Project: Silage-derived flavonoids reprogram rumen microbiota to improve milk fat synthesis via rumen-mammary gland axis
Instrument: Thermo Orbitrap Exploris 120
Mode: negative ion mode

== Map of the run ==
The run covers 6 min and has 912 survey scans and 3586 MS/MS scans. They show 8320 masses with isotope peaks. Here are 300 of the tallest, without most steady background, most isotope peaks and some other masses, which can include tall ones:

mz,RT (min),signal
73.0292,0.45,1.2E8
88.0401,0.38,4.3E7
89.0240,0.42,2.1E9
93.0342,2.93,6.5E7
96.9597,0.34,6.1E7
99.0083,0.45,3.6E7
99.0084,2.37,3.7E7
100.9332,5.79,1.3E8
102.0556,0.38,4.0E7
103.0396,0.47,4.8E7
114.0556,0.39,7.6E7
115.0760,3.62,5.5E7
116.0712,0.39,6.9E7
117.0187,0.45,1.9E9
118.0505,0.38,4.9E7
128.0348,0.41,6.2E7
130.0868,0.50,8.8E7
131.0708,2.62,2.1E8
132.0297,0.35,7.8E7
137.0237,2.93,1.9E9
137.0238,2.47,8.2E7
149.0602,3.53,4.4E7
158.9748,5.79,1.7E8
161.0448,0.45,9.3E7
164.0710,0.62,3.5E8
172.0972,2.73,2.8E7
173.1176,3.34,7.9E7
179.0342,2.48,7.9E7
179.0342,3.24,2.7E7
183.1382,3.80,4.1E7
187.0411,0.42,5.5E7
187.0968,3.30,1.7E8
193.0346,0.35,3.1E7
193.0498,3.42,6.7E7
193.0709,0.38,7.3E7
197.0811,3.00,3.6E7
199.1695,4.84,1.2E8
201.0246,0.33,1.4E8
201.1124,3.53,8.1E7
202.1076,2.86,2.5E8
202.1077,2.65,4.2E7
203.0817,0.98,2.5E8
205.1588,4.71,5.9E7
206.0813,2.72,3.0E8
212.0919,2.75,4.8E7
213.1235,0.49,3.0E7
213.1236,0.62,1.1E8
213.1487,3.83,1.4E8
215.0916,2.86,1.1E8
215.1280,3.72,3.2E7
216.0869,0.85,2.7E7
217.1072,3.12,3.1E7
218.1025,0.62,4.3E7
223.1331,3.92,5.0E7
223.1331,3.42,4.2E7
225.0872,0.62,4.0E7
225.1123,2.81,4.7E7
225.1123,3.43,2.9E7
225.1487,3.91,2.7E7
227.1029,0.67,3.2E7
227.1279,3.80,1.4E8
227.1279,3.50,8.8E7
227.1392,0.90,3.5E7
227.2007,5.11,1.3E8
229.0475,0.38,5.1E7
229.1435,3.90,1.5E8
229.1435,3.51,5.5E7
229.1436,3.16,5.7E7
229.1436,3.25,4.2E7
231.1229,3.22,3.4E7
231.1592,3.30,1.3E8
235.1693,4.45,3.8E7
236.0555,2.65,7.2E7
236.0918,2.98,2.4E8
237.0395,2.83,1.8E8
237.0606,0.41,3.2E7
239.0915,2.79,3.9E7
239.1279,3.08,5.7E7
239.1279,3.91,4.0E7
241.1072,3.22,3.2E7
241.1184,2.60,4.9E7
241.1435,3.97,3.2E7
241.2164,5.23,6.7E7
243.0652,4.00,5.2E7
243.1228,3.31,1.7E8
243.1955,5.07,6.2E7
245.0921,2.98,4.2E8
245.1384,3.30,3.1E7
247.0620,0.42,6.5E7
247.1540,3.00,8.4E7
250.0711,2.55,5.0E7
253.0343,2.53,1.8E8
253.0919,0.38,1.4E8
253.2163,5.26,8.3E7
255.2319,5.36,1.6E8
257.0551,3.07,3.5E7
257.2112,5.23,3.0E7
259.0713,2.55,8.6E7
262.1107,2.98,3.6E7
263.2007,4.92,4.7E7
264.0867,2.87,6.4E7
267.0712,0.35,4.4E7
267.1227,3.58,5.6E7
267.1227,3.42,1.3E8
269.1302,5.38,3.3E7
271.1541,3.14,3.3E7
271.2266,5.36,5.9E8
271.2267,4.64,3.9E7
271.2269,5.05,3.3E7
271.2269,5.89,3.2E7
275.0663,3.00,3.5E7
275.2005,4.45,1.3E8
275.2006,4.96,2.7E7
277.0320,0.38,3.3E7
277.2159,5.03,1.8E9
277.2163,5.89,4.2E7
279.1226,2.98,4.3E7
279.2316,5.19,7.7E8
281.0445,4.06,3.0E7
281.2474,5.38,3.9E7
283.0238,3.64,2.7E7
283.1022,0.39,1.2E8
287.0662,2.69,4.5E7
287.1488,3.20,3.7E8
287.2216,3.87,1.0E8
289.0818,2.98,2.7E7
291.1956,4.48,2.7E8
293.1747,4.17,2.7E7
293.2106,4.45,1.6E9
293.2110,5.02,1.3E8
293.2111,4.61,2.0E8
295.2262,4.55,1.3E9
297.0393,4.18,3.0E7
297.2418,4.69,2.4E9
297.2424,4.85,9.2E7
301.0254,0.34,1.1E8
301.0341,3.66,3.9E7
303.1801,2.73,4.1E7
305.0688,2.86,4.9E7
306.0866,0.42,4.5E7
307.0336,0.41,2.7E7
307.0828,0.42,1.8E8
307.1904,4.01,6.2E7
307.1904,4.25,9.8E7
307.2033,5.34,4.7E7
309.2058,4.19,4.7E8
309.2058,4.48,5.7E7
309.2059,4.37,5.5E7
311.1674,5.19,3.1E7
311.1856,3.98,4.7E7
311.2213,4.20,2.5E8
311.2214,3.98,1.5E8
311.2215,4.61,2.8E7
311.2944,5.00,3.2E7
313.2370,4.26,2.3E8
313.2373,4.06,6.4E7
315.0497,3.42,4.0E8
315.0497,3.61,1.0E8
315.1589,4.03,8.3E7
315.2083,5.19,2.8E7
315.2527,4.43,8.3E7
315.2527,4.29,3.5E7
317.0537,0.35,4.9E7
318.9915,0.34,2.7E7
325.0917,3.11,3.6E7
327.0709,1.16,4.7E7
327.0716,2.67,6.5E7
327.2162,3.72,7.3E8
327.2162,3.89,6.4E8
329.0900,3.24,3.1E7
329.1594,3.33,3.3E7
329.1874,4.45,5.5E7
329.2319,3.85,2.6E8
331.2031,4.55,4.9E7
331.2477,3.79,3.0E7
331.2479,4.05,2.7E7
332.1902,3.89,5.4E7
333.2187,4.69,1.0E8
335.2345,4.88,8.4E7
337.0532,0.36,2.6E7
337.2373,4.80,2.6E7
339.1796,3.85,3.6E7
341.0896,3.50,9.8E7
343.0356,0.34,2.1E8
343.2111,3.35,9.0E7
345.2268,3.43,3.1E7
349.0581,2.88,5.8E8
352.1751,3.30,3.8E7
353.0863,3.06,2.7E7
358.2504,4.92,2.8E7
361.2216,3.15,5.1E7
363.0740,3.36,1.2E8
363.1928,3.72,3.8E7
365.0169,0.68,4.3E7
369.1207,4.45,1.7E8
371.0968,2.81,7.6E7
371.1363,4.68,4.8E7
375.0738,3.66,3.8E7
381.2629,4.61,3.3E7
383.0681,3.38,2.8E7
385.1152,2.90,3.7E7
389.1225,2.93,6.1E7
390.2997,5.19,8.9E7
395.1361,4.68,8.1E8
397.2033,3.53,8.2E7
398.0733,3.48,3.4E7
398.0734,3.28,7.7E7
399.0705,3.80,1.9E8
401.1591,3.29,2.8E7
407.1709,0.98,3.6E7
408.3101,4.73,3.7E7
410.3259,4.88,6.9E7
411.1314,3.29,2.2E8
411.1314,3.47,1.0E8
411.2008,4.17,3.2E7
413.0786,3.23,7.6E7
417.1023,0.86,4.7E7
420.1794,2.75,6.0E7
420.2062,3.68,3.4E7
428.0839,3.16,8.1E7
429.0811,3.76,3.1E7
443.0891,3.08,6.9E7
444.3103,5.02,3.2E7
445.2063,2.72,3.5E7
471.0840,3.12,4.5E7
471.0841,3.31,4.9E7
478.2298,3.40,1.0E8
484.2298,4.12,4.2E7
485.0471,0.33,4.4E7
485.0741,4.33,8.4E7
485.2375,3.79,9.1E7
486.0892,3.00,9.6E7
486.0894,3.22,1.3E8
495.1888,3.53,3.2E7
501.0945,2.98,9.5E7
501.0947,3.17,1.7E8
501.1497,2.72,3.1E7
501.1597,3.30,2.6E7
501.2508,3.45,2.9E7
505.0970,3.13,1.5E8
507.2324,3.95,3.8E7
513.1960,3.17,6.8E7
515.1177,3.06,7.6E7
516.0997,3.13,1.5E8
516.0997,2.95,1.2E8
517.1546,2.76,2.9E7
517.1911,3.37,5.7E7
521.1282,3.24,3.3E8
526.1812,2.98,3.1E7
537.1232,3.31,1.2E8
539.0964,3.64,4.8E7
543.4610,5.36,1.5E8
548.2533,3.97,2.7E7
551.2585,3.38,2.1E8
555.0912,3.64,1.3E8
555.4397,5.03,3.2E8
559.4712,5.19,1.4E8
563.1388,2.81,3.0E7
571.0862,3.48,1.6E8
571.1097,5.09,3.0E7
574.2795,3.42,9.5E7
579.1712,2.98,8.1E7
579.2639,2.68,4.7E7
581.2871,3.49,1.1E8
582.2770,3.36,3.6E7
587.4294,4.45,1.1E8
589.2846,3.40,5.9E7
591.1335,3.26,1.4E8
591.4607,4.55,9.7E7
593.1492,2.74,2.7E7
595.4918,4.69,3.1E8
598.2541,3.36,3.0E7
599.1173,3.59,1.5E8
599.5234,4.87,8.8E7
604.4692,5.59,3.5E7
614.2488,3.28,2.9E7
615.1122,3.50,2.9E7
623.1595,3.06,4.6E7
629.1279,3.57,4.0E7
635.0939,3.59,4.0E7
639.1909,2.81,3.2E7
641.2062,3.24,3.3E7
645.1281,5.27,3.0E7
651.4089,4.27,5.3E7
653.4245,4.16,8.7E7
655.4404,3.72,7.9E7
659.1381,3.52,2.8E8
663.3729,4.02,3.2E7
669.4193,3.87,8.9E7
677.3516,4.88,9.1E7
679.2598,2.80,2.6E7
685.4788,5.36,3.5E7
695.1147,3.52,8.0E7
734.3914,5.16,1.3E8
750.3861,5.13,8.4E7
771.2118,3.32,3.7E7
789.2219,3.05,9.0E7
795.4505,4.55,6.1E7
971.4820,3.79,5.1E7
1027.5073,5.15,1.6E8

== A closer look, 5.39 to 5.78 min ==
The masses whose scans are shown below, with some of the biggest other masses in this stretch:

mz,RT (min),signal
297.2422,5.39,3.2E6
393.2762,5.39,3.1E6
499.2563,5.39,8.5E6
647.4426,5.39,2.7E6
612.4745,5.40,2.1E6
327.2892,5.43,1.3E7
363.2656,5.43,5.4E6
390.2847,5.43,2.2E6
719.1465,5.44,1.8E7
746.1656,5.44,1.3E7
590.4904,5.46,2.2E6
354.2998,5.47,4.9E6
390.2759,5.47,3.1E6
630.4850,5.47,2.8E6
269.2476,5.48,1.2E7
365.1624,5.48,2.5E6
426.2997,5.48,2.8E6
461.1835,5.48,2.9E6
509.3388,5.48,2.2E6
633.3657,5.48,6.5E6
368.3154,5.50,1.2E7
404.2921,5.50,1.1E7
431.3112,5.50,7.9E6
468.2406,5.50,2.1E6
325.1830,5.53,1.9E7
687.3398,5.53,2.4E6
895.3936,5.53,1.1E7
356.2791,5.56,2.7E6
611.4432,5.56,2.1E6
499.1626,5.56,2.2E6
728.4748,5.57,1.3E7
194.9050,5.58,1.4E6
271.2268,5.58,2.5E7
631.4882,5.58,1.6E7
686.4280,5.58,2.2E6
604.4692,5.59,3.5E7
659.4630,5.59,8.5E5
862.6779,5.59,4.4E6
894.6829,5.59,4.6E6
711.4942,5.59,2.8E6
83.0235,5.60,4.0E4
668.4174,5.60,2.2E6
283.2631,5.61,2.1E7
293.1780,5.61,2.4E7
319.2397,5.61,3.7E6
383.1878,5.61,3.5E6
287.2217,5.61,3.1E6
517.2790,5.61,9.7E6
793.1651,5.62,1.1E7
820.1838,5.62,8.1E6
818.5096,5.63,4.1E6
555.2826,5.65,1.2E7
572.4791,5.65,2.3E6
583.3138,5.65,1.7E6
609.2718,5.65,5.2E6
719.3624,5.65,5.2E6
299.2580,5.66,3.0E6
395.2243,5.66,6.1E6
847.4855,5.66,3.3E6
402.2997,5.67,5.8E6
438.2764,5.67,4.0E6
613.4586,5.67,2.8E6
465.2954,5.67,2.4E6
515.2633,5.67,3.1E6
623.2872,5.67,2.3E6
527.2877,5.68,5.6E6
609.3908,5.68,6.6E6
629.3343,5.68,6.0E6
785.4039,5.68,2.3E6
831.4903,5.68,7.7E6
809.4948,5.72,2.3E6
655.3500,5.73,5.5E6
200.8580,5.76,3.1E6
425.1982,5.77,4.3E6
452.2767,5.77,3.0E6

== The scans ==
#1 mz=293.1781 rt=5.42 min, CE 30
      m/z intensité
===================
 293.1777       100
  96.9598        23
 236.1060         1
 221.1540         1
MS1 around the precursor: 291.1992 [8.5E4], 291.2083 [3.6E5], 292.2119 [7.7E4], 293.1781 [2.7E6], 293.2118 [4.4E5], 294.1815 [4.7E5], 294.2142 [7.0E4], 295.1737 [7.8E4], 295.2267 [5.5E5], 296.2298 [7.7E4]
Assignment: [M-H]- of C14H30O4S; a weak lead is Myristyl sulfate, CCCCCCCCCCCCCCOS(=O)(=O)O or something close to it.
Peaks:
96.9598: HO4S-
293.1777: precursor

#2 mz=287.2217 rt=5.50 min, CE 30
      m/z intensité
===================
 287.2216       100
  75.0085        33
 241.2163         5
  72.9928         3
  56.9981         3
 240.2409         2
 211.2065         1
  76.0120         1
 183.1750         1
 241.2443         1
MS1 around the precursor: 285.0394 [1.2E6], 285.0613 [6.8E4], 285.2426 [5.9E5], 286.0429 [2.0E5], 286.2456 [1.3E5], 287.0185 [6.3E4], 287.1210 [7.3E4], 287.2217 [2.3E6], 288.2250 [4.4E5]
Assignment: Composition C16H31O4-; not identified further. Class: Fatty Acyls. May be an in-source fragment.
Peaks:
56.9981: C2HO2-
72.9928: C2HO3-
75.0085: C2H3O3-
241.2163: C15H29O2- (loss of CH2O2)
287.2216: precursor

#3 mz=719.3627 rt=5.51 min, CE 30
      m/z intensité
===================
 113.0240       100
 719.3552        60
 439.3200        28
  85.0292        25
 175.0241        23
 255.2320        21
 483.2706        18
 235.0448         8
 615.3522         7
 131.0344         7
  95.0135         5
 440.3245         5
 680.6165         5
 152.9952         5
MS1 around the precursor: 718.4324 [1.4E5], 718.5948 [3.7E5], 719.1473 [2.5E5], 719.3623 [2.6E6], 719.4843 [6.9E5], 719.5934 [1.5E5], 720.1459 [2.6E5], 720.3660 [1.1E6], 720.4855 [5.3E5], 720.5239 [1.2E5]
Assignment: Fragments with one fitting formula: 131.0344 C5H7O4-, 113.0240 C5H5O3-, 95.0135 C5H3O2-, 85.0292 C4H5O2-. Ranked ion formulas (unconfirmed): C30H61N2O13P2- 0.09. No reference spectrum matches.

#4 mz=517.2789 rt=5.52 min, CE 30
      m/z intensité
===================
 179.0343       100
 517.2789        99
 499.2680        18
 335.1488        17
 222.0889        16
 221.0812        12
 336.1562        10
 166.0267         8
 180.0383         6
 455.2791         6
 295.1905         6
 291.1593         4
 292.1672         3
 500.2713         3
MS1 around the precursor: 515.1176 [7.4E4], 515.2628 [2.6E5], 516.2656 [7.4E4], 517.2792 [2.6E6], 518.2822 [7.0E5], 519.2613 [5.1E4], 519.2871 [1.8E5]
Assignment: C29H41O8-; most likely C29H42O8 as [M-H]-. No structure assigned.
Peaks:
179.0343: C9H7O4-
221.0812: C12H13O4-
222.0889: C12H14O4-•
295.1905: C17H27O4-
335.1488: C18H23O6-
336.1562: C18H24O6-•
455.2791: C28H39O5- (loss of CH2O3)
499.2680: C29H39O7- (loss of H2O)
517.2789: precursor

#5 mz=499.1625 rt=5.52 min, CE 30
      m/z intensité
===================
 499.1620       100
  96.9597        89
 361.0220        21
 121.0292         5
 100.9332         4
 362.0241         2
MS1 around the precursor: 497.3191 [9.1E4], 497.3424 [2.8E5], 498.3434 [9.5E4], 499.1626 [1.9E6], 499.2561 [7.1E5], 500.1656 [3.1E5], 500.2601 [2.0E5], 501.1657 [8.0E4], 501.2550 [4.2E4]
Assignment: Ranked ion formulas (unconfirmed): C23H31O10S- 0.89. Top candidate: [M-H]- of C23H32O10S. If C23H31O10S-: assigned ions: 361.0220 C13H13O10S-, 121.0292 C7H5O2-, 96.9597 HO4S-. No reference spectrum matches.

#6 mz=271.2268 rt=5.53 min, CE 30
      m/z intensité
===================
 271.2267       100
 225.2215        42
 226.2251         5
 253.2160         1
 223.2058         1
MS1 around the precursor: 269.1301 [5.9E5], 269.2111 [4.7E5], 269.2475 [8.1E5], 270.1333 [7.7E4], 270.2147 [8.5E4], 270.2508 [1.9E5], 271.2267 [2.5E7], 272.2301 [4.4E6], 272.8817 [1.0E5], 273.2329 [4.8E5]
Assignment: Composition C16H31O3-; not identified further. Class: Fatty Acyls.
Peaks:
225.2215: C15H29O- (loss of CH2O2)
271.2267: precursor

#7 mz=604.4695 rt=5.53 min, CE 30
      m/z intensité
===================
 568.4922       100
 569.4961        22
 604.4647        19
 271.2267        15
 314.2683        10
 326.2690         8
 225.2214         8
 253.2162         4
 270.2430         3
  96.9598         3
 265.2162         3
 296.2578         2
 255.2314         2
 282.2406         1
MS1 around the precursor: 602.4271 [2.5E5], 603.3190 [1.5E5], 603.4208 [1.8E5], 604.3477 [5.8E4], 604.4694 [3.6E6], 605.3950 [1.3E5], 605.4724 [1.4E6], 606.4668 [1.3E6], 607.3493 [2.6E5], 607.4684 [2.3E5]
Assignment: Tentatively the lipid Cer 34:1;O4 (C34H67NO5, [M+Cl]-).
Peaks:
225.2214: C15H29O-
253.2162: C16H29O2-
271.2267: C16H31O3-
314.2683: C18H36NO3-
326.2690: C19H36NO3-
568.4922: C34H66NO5- (loss of HCl)
604.4647: precursor

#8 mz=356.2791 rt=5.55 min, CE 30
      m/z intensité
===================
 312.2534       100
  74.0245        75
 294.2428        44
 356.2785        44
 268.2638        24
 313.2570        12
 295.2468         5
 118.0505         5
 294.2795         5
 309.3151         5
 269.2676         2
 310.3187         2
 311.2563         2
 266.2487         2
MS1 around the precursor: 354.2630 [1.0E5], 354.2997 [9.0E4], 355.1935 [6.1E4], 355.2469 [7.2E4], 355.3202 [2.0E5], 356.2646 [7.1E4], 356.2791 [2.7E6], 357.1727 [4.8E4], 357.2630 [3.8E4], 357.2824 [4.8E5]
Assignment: [M-H]- of C20H39NO4; probably Thr-C16:0, CCCCCCCCCCCCCCCC(=O)NC(C(=O)O)C(C)O or a near isomer.
Peaks:
74.0245: C2H4NO2-
118.0505: C4H8NO3-
268.2638: C17H34NO- (loss of C3H4O3)
294.2428: C18H32NO2- (loss of C2H6O2)
294.2795: C19H36NO- (loss of CH2O3)
312.2534: C18H34NO3- (loss of C2H4O)
356.2785: precursor

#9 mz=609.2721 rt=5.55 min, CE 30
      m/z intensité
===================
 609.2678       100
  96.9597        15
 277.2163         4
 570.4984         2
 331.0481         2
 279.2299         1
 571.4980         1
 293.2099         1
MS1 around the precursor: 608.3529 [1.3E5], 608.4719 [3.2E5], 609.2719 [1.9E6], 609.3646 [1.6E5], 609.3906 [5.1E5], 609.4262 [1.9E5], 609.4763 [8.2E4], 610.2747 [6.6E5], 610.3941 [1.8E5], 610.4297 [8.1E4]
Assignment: No confident formula. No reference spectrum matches.

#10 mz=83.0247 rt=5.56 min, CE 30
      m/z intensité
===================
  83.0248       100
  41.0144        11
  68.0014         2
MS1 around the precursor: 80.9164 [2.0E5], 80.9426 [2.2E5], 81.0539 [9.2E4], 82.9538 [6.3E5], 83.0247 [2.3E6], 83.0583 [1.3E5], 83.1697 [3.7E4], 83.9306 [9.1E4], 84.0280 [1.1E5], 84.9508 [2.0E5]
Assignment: C3H3N2O-; most likely C3H4N2O as [M-H]-. No structure assigned.
Structure candidates for C3H4N2O [M-H]-, most likely first:
N-cyanoacetamide, CC(=O)NC#N, p=43%
not listed, p=57%
Peaks:
68.0014: C2N2O-•
83.0248: precursor

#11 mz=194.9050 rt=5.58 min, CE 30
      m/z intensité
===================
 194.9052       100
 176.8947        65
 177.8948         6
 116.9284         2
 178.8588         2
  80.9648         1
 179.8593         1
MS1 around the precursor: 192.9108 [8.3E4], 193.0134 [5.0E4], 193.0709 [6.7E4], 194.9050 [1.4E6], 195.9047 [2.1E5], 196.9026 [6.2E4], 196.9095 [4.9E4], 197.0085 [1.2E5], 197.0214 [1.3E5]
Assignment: Reads as inorganic or metal-containing ion.

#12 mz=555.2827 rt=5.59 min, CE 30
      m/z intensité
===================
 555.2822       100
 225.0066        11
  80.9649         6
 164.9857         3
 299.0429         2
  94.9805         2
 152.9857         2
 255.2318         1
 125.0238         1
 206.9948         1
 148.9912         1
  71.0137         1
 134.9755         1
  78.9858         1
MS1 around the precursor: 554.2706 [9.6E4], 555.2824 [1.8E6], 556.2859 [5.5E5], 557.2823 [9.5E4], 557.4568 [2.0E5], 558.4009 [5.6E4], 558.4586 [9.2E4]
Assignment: Tentatively the lipid SQMG 16:0 (C25H48O11S, [M-H]-).
Peaks:
71.0137: C3H3O2-
78.9858: CH3O2S-
80.9649: HO3S-
94.9805: CH3O3S-
125.0238: C6H5O3-
134.9755: C3H3O4S-
148.9912: C4H5O4S-
152.9857: C3H5O5S-
164.9857: C4H5O5S-
225.0066: C6H9O7S-
255.2318: C16H31O2-
299.0429: C9H15O9S-
555.2822: precursor

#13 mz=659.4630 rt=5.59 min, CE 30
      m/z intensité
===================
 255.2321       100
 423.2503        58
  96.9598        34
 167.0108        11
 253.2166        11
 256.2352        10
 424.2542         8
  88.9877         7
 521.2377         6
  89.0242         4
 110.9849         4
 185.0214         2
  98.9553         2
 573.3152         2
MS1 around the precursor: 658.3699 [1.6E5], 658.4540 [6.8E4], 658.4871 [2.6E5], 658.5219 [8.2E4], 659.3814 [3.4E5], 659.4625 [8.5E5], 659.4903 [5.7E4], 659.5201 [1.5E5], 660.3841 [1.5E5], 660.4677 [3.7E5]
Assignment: [M-H]- of C36H69O8P; a weak lead is CCCCCCC=CCCCCCCCC(=O)OC(COC(=O)CCCCCCCCCCCCCCC)COP(=O)(O)OC or something close to it.
Peaks:
88.9877: C2HO4-
167.0108: C4H8O5P-
253.2166: C16H29O2-
255.2321: C16H31O2-
423.2503: C20H40O7P-

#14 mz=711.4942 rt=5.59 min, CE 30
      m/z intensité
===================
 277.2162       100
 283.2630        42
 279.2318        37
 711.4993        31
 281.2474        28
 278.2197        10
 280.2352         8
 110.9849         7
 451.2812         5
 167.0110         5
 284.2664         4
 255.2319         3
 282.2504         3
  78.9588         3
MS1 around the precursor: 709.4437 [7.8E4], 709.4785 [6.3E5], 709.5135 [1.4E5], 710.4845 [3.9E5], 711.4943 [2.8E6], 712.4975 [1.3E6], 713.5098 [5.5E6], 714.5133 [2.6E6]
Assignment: C40H72O8P-; most likely C40H73O8P as [M-H]-. No structure assigned.
Peaks:
110.9849: CH4O4P-
167.0110: C4H8O5P-
277.2162: C18H29O2-
279.2318: C18H31O2-
281.2474: C18H33O2-
283.2630: C18H35O2-
451.2812: C22H44O7P-
711.4993: precursor

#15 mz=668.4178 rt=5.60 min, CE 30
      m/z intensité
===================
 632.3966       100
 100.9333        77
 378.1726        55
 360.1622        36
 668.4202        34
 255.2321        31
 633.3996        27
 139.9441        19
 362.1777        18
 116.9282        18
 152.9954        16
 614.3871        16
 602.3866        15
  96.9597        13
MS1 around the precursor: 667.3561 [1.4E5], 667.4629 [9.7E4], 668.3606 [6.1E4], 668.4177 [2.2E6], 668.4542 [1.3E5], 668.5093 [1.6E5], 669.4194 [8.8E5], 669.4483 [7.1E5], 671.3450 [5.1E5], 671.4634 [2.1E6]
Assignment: Losses from the precursor: 2 H2O to 632.3966, 3 H2O to 614.3871. No confident formula. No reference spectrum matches.

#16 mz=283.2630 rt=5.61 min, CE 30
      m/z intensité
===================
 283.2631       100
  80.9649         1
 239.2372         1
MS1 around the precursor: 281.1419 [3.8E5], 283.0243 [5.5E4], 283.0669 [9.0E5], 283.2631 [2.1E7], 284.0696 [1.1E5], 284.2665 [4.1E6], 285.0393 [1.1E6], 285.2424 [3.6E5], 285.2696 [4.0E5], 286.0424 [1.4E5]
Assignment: Composition C18H35O2-; not identified further. This scan alone may not settle the call.

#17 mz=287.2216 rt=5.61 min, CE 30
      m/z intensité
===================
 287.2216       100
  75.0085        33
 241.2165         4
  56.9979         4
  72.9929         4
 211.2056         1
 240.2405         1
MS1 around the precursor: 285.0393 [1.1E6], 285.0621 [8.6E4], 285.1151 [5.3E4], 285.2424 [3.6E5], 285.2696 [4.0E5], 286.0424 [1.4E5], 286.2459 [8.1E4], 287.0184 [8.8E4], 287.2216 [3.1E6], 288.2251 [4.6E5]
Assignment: Composition C16H31O4-; not identified further. May be an in-source fragment.
Peaks:
56.9979: C2HO2-
72.9929: C2HO3-
75.0085: C2H3O3-
241.2165: C15H29O2- (loss of CH2O2)
287.2216: precursor

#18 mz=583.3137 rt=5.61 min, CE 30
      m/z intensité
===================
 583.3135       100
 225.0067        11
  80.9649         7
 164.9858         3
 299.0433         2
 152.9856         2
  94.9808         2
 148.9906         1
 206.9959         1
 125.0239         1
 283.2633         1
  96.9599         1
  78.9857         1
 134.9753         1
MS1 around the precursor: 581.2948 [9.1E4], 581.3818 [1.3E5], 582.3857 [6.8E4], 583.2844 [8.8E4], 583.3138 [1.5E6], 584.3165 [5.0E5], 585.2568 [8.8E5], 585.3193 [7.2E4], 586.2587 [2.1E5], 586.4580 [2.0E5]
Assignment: Composition C27H51O11S-; not identified further.
Peaks:
78.9857: CH3O2S-
80.9649: HO3S-
94.9808: CH3O3S-
96.9599: HO4S-
125.0239: C6H5O3-
134.9753: C3H3O4S-
148.9906: C4H5O4S-
152.9856: C3H5O5S-
164.9858: C4H5O5S-
206.9959: C6H7O6S-
225.0067: C6H9O7S-
283.2633: C18H35O2-
299.0433: C9H15O9S-
583.3135: precursor

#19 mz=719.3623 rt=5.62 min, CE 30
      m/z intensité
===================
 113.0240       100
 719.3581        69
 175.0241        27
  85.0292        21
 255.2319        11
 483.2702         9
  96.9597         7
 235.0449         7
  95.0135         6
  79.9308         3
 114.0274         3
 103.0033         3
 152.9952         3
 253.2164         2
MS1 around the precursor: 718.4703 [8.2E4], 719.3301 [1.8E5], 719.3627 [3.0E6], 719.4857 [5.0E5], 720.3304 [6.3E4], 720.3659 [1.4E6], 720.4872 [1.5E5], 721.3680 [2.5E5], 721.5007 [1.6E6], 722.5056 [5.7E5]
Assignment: C38H55O13-; most likely C38H56O13 as [M-H]-. No structure assigned.
Structure candidates for C38H56O13 [M-H]-, most likely first:
CC(=O)OC1C(O)C(OC2C(O)CC3(C)C(CCC4(C)C3CC=C3C5CC(C)(C)CCC5(C(=O)O)CCC34C)C2(C)C(=O)O)OC(C(=O)O)C1O (in silico), p=7%
CC(=O)OC1C(C(=O)O)OC(OC2C(O)CC3(C)C(CCC4(C)C3CC=C3C5CC(C)(C)CCC5(C(=O)O)CCC34C)C2(C)C(=O)O)C(O)C1O (in silico), p=7%
not listed, p=86%
Peaks:
85.0292: C4H5O2-
95.0135: C5H3O2-
113.0240: C5H5O3-
175.0241: C6H7O6-
235.0449: C8H11O8-
255.2319: C16H31O2-
719.3581: precursor

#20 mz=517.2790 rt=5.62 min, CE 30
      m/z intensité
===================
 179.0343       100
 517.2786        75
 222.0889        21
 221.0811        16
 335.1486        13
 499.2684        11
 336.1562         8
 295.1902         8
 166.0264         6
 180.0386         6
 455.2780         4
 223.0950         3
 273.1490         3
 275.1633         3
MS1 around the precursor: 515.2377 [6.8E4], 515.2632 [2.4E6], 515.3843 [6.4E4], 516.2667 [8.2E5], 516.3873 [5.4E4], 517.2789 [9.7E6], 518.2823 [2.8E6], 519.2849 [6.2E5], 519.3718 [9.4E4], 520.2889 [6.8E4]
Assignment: C29H41O8-; most likely C29H42O8 as [M-H]-. No structure assigned.
Peaks:
179.0343: C9H7O4-
221.0811: C12H13O4-
222.0889: C12H14O4-•
295.1902: C17H27O4-
335.1486: C18H23O6-
455.2780: C28H39O5- (loss of CH2O3)
499.2684: C29H39O7- (loss of H2O)
517.2786: precursor

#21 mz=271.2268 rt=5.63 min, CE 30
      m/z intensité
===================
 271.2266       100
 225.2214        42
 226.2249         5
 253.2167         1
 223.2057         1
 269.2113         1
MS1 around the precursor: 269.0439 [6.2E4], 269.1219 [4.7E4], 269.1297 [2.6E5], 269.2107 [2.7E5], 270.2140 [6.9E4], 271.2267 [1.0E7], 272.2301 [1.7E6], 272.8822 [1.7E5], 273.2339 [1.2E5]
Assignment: Composition C16H31O3-; not identified further. Class: Fatty Acyls.
Peaks:
225.2214: C15H29O- (loss of CH2O2)
271.2266: precursor

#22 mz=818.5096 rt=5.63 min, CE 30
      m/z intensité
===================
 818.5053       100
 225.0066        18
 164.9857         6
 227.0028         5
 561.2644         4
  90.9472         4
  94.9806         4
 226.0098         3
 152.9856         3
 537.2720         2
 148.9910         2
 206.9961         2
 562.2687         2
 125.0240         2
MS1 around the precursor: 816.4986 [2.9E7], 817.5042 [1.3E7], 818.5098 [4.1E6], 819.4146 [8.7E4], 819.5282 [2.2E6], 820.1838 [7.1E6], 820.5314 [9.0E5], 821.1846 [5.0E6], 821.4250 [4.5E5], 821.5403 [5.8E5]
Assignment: Fragments with one fitting formula: 125.0240 C6H5O3-. No confident formula. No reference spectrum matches.

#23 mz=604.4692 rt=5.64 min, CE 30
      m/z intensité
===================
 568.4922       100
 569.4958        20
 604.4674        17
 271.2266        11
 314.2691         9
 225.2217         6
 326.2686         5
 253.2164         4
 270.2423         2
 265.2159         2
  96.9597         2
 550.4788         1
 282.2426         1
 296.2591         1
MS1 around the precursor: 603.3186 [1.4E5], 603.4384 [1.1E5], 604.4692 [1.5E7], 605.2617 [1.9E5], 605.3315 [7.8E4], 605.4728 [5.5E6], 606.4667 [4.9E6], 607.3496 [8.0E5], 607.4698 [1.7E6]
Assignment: Tentatively the lipid Cer 34:1;O4 (C34H67NO5, [M+Cl]-).
Peaks:
225.2217: C15H29O-
271.2266: C16H31O3-
314.2691: C18H36NO3-
326.2686: C19H36NO3-
568.4922: C34H66NO5- (loss of HCl)
604.4674: precursor

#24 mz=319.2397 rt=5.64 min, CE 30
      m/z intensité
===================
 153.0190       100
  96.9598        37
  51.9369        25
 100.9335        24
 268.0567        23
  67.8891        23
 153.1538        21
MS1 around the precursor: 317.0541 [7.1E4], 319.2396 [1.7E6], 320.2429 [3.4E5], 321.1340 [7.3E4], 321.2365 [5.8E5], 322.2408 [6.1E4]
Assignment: Best ion formula, uncertain: C18H36ClO2-. This ion alone may not settle the call. Some main peaks are unassigned, so the spectrum may be mixed.

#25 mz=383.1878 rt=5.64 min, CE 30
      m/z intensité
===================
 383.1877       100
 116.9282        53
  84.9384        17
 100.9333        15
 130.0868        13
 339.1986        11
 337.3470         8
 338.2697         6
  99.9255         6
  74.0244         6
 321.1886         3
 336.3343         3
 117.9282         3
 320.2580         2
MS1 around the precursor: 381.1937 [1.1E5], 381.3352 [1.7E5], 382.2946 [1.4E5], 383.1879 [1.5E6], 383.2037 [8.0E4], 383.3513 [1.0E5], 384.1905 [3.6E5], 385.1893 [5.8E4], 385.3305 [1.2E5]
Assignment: Losses from the precursor: CO2 to 339.1986. Fragments with one fitting formula: 130.0868 C6H12NO2-, 74.0244 C2H4NO2-. No confident formula. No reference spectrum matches.

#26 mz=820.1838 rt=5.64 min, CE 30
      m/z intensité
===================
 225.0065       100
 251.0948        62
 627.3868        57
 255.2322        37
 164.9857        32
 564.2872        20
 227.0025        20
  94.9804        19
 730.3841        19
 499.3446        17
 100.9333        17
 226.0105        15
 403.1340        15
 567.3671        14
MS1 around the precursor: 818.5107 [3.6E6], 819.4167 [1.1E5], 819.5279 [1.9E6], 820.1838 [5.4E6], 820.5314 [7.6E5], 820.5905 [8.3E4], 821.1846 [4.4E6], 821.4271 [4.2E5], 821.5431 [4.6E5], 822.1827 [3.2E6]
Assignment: No confident formula. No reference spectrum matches.

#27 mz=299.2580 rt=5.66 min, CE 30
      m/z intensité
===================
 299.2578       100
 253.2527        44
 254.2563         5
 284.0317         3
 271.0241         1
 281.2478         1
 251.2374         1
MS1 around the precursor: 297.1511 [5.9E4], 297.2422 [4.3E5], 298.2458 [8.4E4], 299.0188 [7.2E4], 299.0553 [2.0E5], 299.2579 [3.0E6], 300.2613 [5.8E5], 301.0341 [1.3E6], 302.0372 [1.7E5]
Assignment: Composition C18H35O3-; not identified further.
Peaks:
253.2527: C17H33O- (loss of CH2O2)
299.2578: precursor

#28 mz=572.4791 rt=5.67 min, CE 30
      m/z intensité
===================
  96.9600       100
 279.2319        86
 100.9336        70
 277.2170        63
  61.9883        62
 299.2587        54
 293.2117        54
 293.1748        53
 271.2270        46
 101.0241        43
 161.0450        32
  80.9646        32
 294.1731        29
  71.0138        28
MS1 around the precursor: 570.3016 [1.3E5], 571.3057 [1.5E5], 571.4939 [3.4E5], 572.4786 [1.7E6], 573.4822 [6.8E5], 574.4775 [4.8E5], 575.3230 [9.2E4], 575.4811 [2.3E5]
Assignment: Fragments with one fitting formula: 161.0450 C6H9O5-, 101.0241 C4H5O3-, 71.0138 C3H3O2-. No confident formula. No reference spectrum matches.

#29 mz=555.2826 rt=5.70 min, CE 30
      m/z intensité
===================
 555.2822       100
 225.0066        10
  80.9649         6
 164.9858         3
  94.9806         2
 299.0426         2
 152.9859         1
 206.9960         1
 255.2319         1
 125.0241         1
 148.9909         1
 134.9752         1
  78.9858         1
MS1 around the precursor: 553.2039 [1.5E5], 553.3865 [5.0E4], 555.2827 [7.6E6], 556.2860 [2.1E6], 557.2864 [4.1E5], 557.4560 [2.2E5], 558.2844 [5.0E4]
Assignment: Composition C25H47O11S-; not identified further.
Peaks:
78.9858: CH3O2S-
80.9649: HO3S-
94.9806: CH3O3S-
125.0241: C6H5O3-
134.9752: C3H3O4S-
148.9909: C4H5O4S-
152.9859: C3H5O5S-
164.9858: C4H5O5S-
206.9960: C6H7O6S-
225.0066: C6H9O7S-
255.2319: C16H31O2-
299.0426: C9H15O9S-
555.2822: precursor

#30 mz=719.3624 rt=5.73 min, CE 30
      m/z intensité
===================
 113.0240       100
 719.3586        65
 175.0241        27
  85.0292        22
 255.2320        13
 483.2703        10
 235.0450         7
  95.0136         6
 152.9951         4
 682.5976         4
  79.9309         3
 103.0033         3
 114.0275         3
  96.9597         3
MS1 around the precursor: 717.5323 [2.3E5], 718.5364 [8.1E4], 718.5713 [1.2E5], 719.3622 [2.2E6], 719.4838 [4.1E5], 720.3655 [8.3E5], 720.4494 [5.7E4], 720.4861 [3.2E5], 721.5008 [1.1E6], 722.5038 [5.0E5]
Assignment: C38H55O13-; most likely C38H56O13 as [M-H]-. No structure assigned.
Structure candidates for C38H56O13 [M-H]-, most likely first:
CC(=O)OC1C(O)C(OC2C(O)CC3(C)C(CCC4(C)C3CC=C3C5CC(C)(C)CCC5(C(=O)O)CCC34C)C2(C)C(=O)O)OC(C(=O)O)C1O (in silico), p=7%
CC(=O)OC1C(C(=O)O)OC(OC2C(O)CC3(C)C(CCC4(C)C3CC=C3C5CC(C)(C)CCC5(C(=O)O)CCC34C)C2(C)C(=O)O)C(O)C1O (in silico), p=7%
not listed, p=86%
Peaks:
85.0292: C4H5O2-
95.0136: C5H3O2-
113.0240: C5H5O3-
175.0241: C6H7O6-
235.0450: C8H11O8-
255.2320: C16H31O2-
719.3586: precursor

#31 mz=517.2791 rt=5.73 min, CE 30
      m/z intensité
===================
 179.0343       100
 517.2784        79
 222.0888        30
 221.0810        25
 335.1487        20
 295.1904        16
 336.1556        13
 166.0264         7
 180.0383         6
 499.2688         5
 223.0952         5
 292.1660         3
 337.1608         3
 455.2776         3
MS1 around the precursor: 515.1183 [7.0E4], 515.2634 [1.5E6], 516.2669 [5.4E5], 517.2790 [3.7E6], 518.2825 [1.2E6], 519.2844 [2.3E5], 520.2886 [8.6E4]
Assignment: C29H41O8-; most likely C29H42O8 as [M-H]-. No structure assigned.
Peaks:
179.0343: C9H7O4-
221.0810: C12H13O4-
222.0888: C12H14O4-•
295.1904: C17H27O4-
335.1487: C18H23O6-
499.2688: C29H39O7- (loss of H2O)
517.2784: precursor

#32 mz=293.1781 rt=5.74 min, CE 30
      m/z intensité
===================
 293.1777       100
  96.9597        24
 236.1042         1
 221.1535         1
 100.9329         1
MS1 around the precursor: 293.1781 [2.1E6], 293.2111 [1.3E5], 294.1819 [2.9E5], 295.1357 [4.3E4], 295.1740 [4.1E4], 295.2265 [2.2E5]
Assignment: [M-H]- of C14H30O4S; a weak lead is Myristyl sulfate, CCCCCCCCCCCCCCOS(=O)(=O)O or something close to it.
Peaks:
96.9597: HO4S-
221.1535: C14H21O2-
293.1777: precursor

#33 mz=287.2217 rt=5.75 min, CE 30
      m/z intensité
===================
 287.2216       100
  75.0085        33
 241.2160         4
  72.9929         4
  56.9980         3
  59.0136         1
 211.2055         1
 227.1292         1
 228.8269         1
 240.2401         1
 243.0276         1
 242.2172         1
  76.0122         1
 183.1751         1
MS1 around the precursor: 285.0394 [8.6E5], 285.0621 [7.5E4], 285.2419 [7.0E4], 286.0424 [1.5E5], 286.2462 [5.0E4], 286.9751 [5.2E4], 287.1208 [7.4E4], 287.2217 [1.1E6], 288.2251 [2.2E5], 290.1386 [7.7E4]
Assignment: Composition C16H31O4-; not identified further.
Peaks:
56.9980: C2HO2-
72.9929: C2HO3-
75.0085: C2H3O3-
241.2160: C15H29O2- (loss of CH2O2)
287.2216: precursor

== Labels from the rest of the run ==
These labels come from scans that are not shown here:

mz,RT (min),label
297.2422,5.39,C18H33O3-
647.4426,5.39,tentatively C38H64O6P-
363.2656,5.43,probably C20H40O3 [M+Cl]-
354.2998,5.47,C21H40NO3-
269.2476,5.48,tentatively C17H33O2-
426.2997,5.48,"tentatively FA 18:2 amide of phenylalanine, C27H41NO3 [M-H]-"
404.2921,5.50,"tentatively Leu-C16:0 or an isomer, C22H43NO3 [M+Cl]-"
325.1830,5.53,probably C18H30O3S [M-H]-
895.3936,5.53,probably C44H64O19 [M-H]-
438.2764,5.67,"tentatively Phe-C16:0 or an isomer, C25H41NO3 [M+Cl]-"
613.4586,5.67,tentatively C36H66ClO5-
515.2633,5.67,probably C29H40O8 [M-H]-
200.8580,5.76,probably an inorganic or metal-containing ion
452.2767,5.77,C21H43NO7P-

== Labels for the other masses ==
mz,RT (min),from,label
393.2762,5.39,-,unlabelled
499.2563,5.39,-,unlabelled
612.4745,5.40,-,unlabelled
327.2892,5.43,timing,probably [M-H]- of the molecule that gives 363.2656 (C20H40O3)
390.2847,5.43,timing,probably [M+NO3]- of the molecule that gives 363.2656 (C20H40O3)
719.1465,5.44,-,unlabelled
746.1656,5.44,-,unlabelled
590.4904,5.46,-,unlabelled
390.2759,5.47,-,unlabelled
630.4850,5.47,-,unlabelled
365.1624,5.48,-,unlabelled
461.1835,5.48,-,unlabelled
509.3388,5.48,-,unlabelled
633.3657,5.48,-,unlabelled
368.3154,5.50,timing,probably [M-H]- of the molecule that gives 404.2921 (tentatively Leu-C16:0 or an isomer)
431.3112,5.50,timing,probably [M+NO3]- of the molecule that gives 404.2921 (tentatively Leu-C16:0 or an isomer)
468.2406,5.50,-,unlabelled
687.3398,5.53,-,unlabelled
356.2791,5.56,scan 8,"likely Thr-C16:0 or an isomer, C20H39NO4 [M-H]-"
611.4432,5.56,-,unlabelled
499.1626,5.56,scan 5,unlabelled
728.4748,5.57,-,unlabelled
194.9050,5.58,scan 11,probably an inorganic or metal-containing ion
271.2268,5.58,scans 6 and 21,C16H31O3-
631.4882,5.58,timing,probably [M+NO3]- of the molecule that gives 604.4692 (tentatively Cer 34:1;O4)
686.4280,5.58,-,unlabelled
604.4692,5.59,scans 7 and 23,"tentatively Cer 34:1;O4, C34H67NO5 [M+Cl]-"
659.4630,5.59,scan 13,"tentatively CCCCCCC=CCCCCCCCC(=O)OC(COC(=O)CCCCCCCCCCCCCCC)COP(=O)(O)OC or an isomer, C36H69O8P [M-H]-"
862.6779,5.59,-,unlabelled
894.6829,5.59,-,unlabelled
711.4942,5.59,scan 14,probably C40H73O8P [M-H]-
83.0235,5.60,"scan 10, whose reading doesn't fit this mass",unlabelled
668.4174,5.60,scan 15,unlabelled
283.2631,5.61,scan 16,probably C18H35O2-
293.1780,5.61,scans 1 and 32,"tentatively Myristyl sulfate or an isomer, C14H30O4S [M-H]-, usually a lab contaminant"
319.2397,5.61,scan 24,tentatively C18H36ClO2- (the spectrum may be mixed)
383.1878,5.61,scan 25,unlabelled
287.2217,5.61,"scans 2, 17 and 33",C16H31O4-
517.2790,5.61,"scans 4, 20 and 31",probably C29H42O8 [M-H]-
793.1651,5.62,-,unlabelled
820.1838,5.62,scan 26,unlabelled
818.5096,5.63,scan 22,unlabelled
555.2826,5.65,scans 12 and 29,"tentatively SQMG 16:0, C25H48O11S [M-H]-"
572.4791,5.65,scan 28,unlabelled
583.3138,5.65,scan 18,C27H51O11S-
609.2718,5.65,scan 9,unlabelled
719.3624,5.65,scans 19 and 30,probably C38H56O13 [M-H]-
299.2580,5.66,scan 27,C18H35O3-
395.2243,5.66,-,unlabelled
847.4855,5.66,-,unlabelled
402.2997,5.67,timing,probably [M-H]- of the molecule that gives 438.2764 (tentatively Phe-C16:0 or an isomer)
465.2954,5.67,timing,probably [M+NO3]- of the molecule that gives 438.2764 (tentatively Phe-C16:0 or an isomer)
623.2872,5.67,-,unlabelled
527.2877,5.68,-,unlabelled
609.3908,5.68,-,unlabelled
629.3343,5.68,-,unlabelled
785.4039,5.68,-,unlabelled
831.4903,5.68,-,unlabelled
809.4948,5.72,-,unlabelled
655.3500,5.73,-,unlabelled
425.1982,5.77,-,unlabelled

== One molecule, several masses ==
- At 5.43 min, 3 masses probably come from one molecule, C20H40O3: 363.2656 [M+Cl]-, 327.2892 [M-H]- and 390.2847 [M+NO3]-.
- At 5.50 min, 3 masses probably come from one molecule, tentatively Leu-C16:0 or an isomer (C22H43NO3): 404.2921 [M+Cl]-, 368.3154 [M-H]- and 431.3112 [M+NO3]-.
- At 5.59 min, 2 masses probably come from one molecule, tentatively Cer 34:1;O4 (C34H67NO5): 604.4692 [M+Cl]- and 631.4882 [M+NO3]-.
- At 5.67 min, 3 masses probably come from one molecule, tentatively Phe-C16:0 or an isomer (C25H41NO3): 438.2764 [M+Cl]-, 402.2997 [M-H]- and 465.2954 [M+NO3]-.